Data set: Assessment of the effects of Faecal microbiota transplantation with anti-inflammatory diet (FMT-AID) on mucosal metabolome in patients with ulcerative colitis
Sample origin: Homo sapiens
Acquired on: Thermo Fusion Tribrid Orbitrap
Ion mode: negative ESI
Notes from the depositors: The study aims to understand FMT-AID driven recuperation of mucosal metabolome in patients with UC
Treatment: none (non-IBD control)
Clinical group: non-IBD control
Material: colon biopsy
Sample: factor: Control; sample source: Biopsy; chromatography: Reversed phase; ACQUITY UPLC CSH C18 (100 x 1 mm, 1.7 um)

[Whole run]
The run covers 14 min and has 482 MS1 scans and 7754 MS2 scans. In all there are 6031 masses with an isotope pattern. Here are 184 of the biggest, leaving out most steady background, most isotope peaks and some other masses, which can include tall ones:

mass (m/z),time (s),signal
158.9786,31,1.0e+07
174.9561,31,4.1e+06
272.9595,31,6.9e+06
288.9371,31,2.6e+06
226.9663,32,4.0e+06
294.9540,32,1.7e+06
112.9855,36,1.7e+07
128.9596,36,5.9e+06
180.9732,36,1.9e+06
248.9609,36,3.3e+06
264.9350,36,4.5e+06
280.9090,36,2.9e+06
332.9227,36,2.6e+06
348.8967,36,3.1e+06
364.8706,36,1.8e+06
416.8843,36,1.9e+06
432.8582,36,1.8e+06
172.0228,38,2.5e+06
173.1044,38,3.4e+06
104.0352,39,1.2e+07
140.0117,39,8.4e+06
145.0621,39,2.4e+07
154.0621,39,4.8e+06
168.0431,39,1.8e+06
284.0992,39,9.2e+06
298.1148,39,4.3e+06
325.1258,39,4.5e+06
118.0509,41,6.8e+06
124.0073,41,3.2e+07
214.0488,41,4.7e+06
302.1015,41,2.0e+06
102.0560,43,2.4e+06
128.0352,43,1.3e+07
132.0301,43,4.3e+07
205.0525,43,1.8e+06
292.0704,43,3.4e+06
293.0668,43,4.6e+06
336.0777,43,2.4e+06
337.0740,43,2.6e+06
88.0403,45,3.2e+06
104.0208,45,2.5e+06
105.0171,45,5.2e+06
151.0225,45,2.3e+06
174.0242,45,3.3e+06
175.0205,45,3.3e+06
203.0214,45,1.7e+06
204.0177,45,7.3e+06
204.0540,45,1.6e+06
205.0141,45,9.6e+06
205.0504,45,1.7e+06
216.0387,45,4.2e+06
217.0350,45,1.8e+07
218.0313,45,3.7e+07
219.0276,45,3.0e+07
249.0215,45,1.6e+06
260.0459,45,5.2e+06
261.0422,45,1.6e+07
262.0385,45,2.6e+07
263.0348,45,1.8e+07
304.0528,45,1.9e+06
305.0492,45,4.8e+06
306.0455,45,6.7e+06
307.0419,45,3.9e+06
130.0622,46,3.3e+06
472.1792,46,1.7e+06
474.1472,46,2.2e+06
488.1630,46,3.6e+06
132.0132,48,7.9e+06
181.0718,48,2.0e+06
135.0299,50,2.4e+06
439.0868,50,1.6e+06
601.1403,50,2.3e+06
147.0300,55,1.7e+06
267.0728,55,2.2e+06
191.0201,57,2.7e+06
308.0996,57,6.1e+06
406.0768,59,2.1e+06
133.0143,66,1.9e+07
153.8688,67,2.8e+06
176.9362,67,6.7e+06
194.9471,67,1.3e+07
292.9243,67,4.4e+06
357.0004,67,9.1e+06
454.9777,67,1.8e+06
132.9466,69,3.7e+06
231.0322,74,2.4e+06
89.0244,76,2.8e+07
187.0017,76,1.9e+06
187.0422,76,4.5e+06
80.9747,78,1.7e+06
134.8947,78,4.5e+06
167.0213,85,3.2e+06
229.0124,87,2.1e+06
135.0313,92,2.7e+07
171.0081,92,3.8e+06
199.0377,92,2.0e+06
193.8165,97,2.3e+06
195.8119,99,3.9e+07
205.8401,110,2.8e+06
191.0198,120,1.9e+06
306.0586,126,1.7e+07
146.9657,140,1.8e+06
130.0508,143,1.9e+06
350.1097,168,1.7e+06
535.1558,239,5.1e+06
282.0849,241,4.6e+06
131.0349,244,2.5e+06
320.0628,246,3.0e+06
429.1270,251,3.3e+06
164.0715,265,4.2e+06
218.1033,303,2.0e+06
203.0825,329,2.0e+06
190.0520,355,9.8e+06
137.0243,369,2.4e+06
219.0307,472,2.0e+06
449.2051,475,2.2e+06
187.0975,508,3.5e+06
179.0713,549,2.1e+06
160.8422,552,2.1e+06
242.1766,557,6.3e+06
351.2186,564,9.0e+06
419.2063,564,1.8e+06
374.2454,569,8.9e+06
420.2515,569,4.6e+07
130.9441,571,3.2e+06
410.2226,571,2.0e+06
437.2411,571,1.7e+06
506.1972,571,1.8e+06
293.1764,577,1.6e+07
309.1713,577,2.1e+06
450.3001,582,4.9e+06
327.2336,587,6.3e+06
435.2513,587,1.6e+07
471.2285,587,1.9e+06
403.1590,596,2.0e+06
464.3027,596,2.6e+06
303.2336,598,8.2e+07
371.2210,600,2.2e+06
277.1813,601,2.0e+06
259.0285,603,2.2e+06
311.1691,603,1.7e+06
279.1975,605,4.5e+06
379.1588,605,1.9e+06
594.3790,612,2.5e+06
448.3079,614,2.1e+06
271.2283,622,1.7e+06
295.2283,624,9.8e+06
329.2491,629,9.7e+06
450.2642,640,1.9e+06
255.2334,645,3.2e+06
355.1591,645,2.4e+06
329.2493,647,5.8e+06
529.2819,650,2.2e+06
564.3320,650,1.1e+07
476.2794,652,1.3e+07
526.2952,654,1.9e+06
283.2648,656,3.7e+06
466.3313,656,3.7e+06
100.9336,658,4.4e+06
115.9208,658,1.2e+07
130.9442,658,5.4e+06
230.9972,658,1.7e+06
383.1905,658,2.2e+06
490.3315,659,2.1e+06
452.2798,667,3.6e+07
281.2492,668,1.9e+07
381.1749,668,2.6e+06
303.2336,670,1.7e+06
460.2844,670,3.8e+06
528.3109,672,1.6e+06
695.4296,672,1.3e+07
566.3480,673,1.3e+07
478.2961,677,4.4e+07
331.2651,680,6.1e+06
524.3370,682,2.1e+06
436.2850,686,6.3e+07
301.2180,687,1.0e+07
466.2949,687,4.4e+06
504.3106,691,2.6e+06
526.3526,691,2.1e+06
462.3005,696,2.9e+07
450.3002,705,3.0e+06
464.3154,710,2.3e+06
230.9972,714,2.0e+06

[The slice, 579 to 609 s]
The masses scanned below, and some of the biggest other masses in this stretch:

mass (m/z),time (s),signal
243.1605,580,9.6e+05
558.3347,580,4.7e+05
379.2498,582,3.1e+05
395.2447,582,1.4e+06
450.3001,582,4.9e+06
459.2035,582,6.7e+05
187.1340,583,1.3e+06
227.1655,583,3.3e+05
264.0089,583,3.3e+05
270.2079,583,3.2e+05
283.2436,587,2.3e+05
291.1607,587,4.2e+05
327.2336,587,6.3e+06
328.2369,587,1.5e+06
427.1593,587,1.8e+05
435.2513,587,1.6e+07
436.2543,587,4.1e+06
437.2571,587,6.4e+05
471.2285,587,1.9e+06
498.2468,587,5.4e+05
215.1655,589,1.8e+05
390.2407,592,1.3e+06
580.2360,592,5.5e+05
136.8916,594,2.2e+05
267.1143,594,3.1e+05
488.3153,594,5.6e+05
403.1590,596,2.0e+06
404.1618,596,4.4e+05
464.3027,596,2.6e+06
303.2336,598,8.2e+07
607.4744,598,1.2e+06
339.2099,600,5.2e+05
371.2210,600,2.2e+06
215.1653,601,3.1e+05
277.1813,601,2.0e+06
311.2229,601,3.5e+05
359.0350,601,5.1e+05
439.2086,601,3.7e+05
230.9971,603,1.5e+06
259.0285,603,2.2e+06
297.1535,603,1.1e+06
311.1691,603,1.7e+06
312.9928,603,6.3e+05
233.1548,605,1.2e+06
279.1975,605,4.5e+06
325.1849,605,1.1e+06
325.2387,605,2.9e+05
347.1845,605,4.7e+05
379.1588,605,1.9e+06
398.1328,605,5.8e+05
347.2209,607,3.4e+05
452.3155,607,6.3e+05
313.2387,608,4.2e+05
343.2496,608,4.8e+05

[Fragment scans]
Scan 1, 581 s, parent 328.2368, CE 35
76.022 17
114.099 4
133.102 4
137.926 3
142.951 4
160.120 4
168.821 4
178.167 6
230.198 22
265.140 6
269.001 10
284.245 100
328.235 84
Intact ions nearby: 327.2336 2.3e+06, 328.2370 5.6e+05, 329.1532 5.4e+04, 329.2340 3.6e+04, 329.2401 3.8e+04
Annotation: Ion formula C22H31O2-; adduct and structure open. What was isolated is the M+1 isotope of that ion.

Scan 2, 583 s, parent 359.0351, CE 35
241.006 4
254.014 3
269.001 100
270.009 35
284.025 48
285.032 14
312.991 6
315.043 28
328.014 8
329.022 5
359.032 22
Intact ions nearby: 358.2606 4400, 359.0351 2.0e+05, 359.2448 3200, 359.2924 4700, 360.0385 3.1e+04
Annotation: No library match. Formula candidates: C16H11N2O6S-, score 0.87. The first would be C16H12N2O6S as [M-H]-. If C16H11N2O6S-: peaks explained: 329.022 C15H9N2O5S-, 315.043 C15H11N2O4S-, 285.032 C14H9N2O3S-. Precursor loses CO2 to 315.043, C2H2O3 to 285.032.

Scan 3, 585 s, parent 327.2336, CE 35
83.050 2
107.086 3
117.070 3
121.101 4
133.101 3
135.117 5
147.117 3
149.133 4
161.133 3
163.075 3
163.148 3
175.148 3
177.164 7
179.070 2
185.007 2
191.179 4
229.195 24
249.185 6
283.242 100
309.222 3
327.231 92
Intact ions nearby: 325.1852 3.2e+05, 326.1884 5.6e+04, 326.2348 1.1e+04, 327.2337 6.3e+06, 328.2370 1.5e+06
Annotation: C22H32O2, [M-H]-: FA 22:6 or an isomer (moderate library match). Belongs to fatty acid.
Peak assignments: 83.050: C5H7O- | 107.086: C8H11- | 117.070: C9H9- | 121.101: C9H13- | 133.101: C10H13- | 135.117: C10H15- | 147.117: C11H15- | 149.133: C11H17- | 161.133: C12H17- | 163.075: C10H11O2- | 163.148: C12H19- | 175.148: C13H19- | 177.164: C13H21- | 191.179: C14H23- | 229.195: C17H25- (C5H6O2 lost) | 249.185: C16H25O2- (C6H6 lost) | 283.242: C21H31- (CO2 lost) | 309.222: C22H29O- (H2O lost) | 327.231: C22H31O2- precursor

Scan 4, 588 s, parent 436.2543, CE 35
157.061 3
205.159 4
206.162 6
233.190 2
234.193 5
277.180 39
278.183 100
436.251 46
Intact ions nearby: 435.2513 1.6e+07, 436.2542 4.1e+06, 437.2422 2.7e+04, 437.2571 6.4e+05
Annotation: Likely formula C23H36N2O6 ([M-H]-, ion C23H35N2O6-). Estimated probability 0.89. Class: Carboxylic acids and derivatives. What was isolated is the M+1 isotope of that ion.

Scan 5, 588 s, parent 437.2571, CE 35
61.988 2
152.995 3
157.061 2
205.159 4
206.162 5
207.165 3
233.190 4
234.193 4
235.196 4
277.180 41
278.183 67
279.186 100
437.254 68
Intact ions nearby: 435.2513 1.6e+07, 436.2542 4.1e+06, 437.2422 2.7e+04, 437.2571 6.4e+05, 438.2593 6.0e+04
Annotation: Likely formula C23H36N2O6 ([M-H]-, ion C23H35N2O6-). What was isolated is the M+2 isotope of that ion. Estimated probability 0.73.

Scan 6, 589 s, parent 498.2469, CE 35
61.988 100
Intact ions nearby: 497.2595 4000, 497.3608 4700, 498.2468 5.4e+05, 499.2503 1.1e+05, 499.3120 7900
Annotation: Best ion formula, uncertain: C26H35F3NO5-. This ion alone may not settle the call. Estimated probability 0.77.

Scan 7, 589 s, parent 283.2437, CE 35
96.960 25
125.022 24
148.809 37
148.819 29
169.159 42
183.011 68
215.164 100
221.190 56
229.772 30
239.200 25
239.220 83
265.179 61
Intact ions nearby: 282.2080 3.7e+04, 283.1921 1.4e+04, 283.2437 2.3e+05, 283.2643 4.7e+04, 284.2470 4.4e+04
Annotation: Best ion formula, uncertain: C21H31-. Possibly formed in the source.

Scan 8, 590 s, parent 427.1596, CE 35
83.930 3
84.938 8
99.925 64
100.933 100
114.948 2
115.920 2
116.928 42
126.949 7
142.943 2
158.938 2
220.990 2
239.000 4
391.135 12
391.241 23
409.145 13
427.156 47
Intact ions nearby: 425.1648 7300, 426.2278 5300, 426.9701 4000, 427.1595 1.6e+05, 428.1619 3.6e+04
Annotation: Likely iron adduct ion: FeC15H35N2O6S-. Estimated probability 0.59.

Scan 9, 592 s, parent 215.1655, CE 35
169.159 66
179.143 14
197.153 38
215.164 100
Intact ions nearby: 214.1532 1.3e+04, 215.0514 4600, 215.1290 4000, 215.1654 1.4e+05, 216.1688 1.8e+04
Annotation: Ion formula C12H23O3-; adduct and structure open. Estimated probability 1.00.
Peak assignments: 169.159: C11H21O- (CH2O2 lost) | 179.143: C12H19O- (2 H2O lost) | 197.153: C12H21O2- (H2O lost) | 215.164: C12H23O3- precursor

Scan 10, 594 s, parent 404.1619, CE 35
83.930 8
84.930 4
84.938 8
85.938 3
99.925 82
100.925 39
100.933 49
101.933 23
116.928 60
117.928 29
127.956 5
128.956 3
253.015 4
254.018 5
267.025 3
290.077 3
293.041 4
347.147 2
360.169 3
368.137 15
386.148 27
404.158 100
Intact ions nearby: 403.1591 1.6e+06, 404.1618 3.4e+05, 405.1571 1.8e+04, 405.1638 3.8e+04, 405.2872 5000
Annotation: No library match. Formula: undetermined. Precursor loses H2O to 386.148, 2 H2O to 368.137.

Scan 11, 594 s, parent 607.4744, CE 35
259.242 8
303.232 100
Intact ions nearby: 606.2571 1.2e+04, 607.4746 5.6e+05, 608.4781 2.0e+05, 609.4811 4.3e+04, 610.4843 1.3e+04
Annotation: Ion formula C40H63O4-; adduct and structure open. Estimated probability 1.00. Class: Fatty Acyls.
Peak assignments: 259.242: C19H31- | 303.232: C20H31O2-

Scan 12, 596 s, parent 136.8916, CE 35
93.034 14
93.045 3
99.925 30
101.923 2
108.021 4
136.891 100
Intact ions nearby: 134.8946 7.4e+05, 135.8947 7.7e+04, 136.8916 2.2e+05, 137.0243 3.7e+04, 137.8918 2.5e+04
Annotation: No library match. Formula: undetermined.

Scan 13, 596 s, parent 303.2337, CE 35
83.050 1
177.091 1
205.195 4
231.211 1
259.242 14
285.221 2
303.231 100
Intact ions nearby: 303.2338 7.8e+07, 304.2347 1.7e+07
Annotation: Ion formula C20H31O2-; adduct and structure open. Estimated probability 1.00. Class: Fatty Acyls. Possibly formed in the source.
Peak assignments: 83.050: C5H7O- | 177.091: C11H13O2- | 205.195: C15H25- (C5H6O2 lost) | 231.211: C17H27- (C3H4O2 lost) | 259.242: C19H31- (CO2 lost) | 285.221: C20H29O- (H2O lost) | 303.231: C20H31O2- precursor

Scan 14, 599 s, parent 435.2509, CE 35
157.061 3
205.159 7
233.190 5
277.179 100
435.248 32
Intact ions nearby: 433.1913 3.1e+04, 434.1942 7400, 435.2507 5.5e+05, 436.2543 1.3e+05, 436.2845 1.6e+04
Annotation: Likely formula C23H36N2O6 ([M-H]-, ion C23H35N2O6-). Estimated probability 0.97. Class: Carboxylic acids and derivatives.
Peak assignments: 205.159: C14H21O- | 233.190: C16H25O- | 277.179: C17H25O3- | 435.248: C23H35N2O6- precursor
Possible structures for C23H36N2O6 [M-H]- (probability): CC(C)(C)c1cc(CCC(=O)OCCNC(=O)C(=O)NCCO)cc(C(C)(C)C)c1O (in silico) 0.21 | other 0.79

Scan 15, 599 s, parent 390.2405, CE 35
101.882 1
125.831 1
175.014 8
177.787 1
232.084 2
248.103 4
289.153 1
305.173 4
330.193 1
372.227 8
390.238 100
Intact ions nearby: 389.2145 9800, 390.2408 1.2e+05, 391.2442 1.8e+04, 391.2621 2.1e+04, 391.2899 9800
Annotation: Likely formula C21H33N3O4 ([M-H]-, ion C21H32N3O4-). Estimated probability 0.90.
Peak assignments: 232.084: C12H12N2O3-• | 248.103: C12H14N3O3- | 289.153: C16H21N2O3- | 305.173: C16H23N3O3-• | 330.193: C19H26N2O3-• | 372.227: C21H30N3O3- (H2O lost) | 390.238: C21H32N3O4- precursor
Possible structures for C21H33N3O4 [M-H]- (probability): CC(C)(C)C(=O)Nc1cc(NC(=O)C(C)(C)C)c(O)c(NC(=O)C(C)(C)C)c1 (in silico) 0.14 | CC(C)(C)NC(=O)c1cc(NC(=O)C(C)(C)C)c(O)c(NC(=O)C(C)(C)C)c1 0.06 | CC(C)(C)NC(=O)c1cc(NC(=O)C(C)(C)C)cc(NC(=O)C(C)(C)C)c1O 0.03 | other 0.77

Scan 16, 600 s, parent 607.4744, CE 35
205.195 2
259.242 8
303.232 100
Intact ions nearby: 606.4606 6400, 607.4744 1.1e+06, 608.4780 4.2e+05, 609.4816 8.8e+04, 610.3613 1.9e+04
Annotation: Elutes with scan 13, and the two masses fit one molecule, C20H32O2, as [M-H]- there and [2M-H]- here. The ion is then C40H63O4-.
Peak assignments: 259.242: C19H31- | 303.232: C20H31O2-

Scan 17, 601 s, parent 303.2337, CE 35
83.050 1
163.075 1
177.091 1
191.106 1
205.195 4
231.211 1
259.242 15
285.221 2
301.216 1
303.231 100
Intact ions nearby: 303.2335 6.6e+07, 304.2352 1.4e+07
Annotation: Tentative: FA 20:4 (C20H32O2, [M-H]-). Class: fatty acid.
Peak assignments: 83.050: C5H7O- | 163.075: C10H11O2- | 177.091: C11H13O2- | 191.106: C12H15O2- | 205.195: C15H25- (C5H6O2 lost) | 231.211: C17H27- (C3H4O2 lost) | 259.242: C19H31- (CO2 lost) | 285.221: C20H29O- (H2O lost) | 303.231: C20H31O2- precursor

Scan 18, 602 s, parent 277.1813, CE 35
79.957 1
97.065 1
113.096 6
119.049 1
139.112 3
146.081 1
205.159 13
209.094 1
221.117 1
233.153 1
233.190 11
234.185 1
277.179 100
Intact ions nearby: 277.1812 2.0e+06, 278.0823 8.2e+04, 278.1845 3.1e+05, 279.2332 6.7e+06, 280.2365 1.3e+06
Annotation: Ion formula C17H25O3-; adduct and structure open. Estimated probability 1.00.
Peak assignments: 97.065: C6H9O- | 113.096: C7H13O- | 119.049: C8H7O- | 139.112: C9H15O- | 205.159: C14H21O- (C3H4O2 lost) | 221.117: C13H17O3- (C4H8 lost) | 233.153: C15H21O2- (C2H4O lost) | 233.190: C16H25O- (CO2 lost) | 277.179: C17H25O3- precursor

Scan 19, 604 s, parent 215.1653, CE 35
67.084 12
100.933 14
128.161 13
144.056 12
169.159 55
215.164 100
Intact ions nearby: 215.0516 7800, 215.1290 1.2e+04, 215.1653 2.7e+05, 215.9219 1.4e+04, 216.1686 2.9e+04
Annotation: Ion formula C12H23O3-; adduct and structure open. Estimated probability 1.00.
Peak assignments: 169.159: C11H21O- (CH2O2 lost) | 215.164: C12H23O3- precursor

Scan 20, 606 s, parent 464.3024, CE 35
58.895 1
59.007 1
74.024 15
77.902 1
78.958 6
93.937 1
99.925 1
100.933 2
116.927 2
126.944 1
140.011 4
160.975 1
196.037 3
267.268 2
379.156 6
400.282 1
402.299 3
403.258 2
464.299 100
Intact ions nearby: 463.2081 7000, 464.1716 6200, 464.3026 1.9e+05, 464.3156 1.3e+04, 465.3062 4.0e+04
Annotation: glycocholic acid, CC(CCC(=O)NCC(=O)O)C1CCC2C3C(O)CC4CC(O)CCC4(C)C3CC(O)C12C or a close isomer (C26H43NO6, [M-H]-). Estimated probability 0.93. Class: Steroids and steroid derivatives.
Peak assignments: 74.024: C2H4NO2- | 140.011: C6H4O4-• | 196.037: C9H8O5-• | 267.268: C18H35O- | 400.282: C25H38NO3- (CH2O2 + H2O lost) | 402.299: C25H40NO3- (CH2O3 lost) | 464.299: C26H42NO6- precursor
Possible structures for C26H43NO6 [M-H]- (probability): glycocholic acid, CC(CCC(=O)NCC(=O)O)C1CCC2C3C(O)CC4CC(O)CCC4(C)C3CC(O)C12C 0.12 | CC(CCC(=O)NCC(=O)O)C1CCC2C3CC(O)C4CC(O)CCC4(C)C3CC(O)C12C 0.12 | CC(CCC(=O)NCC(=O)O)C1CCC2C3(O)CCC4CC(O)CCC4(C)C3CC(O)C12C 0.10 | glycohyocholic acid, CC(CCC(=O)NCC(=O)O)C1CCC2C3C(O)C(O)C4CC(O)CCC4(C)C3CCC12C 0.09 | CC(CCC(=O)NCC(=O)O)C1CCC2C3C(O)CC4CC(O)CCC4(C)C3CC(C)C12O 0.06 | other 0.51

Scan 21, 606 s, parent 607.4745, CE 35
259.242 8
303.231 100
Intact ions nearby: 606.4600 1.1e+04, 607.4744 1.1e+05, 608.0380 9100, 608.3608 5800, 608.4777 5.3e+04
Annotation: Appears at about the same time as scan 17, and the two masses fit one molecule, C20H32O2, as [M-H]- there and [2M-H]- here. So this ion is probably C40H63O4-.
Peak assignments: 259.242: C19H31- | 303.231: C20H31O2-

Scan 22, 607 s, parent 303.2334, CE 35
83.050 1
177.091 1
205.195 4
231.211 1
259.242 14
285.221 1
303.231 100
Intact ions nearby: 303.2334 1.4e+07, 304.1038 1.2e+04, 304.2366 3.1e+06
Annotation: Ion formula C20H31O2-; adduct and structure open. Estimated probability 1.00. Class: Fatty Acyls. Possibly formed in the source.
Peak assignments: 83.050: C5H7O- | 177.091: C11H13O2- | 205.195: C15H25- (C5H6O2 lost) | 231.211: C17H27- (C3H4O2 lost) | 259.242: C19H31- (CO2 lost) | 285.221: C20H29O- (H2O lost) | 303.231: C20H31O2- precursor

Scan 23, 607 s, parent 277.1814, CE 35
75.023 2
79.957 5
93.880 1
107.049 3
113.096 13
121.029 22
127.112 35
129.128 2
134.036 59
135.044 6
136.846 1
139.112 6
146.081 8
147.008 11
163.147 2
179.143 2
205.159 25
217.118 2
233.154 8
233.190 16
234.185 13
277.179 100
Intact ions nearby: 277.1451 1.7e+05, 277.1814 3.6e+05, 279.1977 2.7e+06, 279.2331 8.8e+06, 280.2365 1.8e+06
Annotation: Ion formula C17H25O3-; adduct and structure open. Estimated probability 0.99.
Peak assignments: 107.049: C7H7O- | 113.096: C7H13O- | 121.029: C7H5O2- | 127.112: C8H15O- | 129.128: C8H17O- | 134.036: C8H6O2-• | 135.044: C8H7O2- | 139.112: C9H15O- | 205.159: C14H21O- (C3H4O2 lost) | 233.154: C15H21O2- (C2H4O lost) | 233.190: C16H25O- (CO2 lost) | 277.179: C17H25O3- precursor

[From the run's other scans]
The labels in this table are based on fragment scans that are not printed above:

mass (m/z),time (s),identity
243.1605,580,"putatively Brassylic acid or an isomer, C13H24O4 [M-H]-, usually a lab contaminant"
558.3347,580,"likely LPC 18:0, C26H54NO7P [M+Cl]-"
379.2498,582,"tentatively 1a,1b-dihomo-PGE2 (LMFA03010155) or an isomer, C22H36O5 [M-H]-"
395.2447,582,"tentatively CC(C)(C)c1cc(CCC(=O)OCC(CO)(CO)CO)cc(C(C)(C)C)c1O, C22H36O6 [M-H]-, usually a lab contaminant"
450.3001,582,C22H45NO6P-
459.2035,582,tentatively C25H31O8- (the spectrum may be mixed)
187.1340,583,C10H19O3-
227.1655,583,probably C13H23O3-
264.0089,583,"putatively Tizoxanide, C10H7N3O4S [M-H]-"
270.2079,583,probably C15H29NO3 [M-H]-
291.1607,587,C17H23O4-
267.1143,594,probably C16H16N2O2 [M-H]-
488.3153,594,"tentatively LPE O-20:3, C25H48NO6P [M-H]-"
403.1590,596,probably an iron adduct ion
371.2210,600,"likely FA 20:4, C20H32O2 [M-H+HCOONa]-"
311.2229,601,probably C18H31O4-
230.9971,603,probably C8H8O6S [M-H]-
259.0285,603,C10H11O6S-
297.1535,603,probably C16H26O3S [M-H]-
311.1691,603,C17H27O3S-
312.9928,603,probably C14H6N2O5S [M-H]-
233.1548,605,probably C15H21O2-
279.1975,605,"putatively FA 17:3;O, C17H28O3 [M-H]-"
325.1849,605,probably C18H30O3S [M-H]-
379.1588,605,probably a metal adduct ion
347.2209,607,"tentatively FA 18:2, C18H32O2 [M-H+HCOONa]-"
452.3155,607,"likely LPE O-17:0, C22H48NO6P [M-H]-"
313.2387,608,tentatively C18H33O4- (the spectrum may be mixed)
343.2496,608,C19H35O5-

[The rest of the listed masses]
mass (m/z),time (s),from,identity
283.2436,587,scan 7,tentatively C21H31-
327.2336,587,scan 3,"tentatively FA 22:6 or an isomer, C22H32O2 [M-H]-"
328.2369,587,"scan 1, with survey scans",probably an isotope peak of 327.2336
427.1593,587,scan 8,probably an iron adduct ion
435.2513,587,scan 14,probably C23H36N2O6 [M-H]-
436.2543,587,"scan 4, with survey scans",probably an isotope peak of 435.2513
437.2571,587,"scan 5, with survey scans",probably an isotope peak of 435.2513
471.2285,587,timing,probably [M+Cl]- of the molecule that gives 435.2513 (C23H36N2O6)
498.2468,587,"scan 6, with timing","tentatively C26H35F3NO5-, though it may just be [M+NO3]- of the molecule that gives 435.2513 (C23H36N2O6)"
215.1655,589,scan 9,C12H23O3-
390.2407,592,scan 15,probably C21H33N3O4 [M-H]-
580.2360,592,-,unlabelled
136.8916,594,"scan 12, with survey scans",probably an isotope peak of 134.8946
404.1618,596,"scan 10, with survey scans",probably an isotope peak of 403.1590
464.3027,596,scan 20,"glycocholic acid or an isomer, C26H43NO6 [M-H]-"
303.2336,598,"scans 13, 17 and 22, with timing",probably [M-H]- of the molecule that gives 371.2210 (likely FA 20:4)
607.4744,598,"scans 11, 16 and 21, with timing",probably [2M-H]- of the molecule that gives 371.2210 (likely FA 20:4)
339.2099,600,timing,probably [M+Cl]- of the molecule that gives 371.2210 (likely FA 20:4)
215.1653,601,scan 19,C12H23O3-
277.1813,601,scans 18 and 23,C17H25O3-
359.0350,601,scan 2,unlabelled
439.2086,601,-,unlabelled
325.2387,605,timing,probably [M+HCOO]- of the molecule that gives 347.2209 (tentatively FA 18:2)
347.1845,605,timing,probably [M-H+HCOONa]- of the molecule that gives 279.1975 (putatively FA 17:3;O)
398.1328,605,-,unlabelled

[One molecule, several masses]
- At 587 s, 2 masses probably come from one molecule, C23H36N2O6: 435.2513 [M-H]- and 471.2285 [M+Cl]-.
- At 600 s, 4 masses probably come from one molecule, likely FA 20:4 (C20H32O2): 371.2210 [M-H+HCOONa]-, 303.2336 [M-H]-, 339.2099 [M+Cl]- and 607.4744 [2M-H]-.
- At 605 s, 2 masses probably come from one molecule, putatively FA 17:3;O (C17H28O3): 279.1975 [M-H]- and 347.1845 [M-H+HCOONa]-.
- At 607 s, 2 masses probably come from one molecule, tentatively FA 18:2 (C18H32O2): 347.2209 [M-H+HCOONa]- and 325.2387 [M+HCOO]-.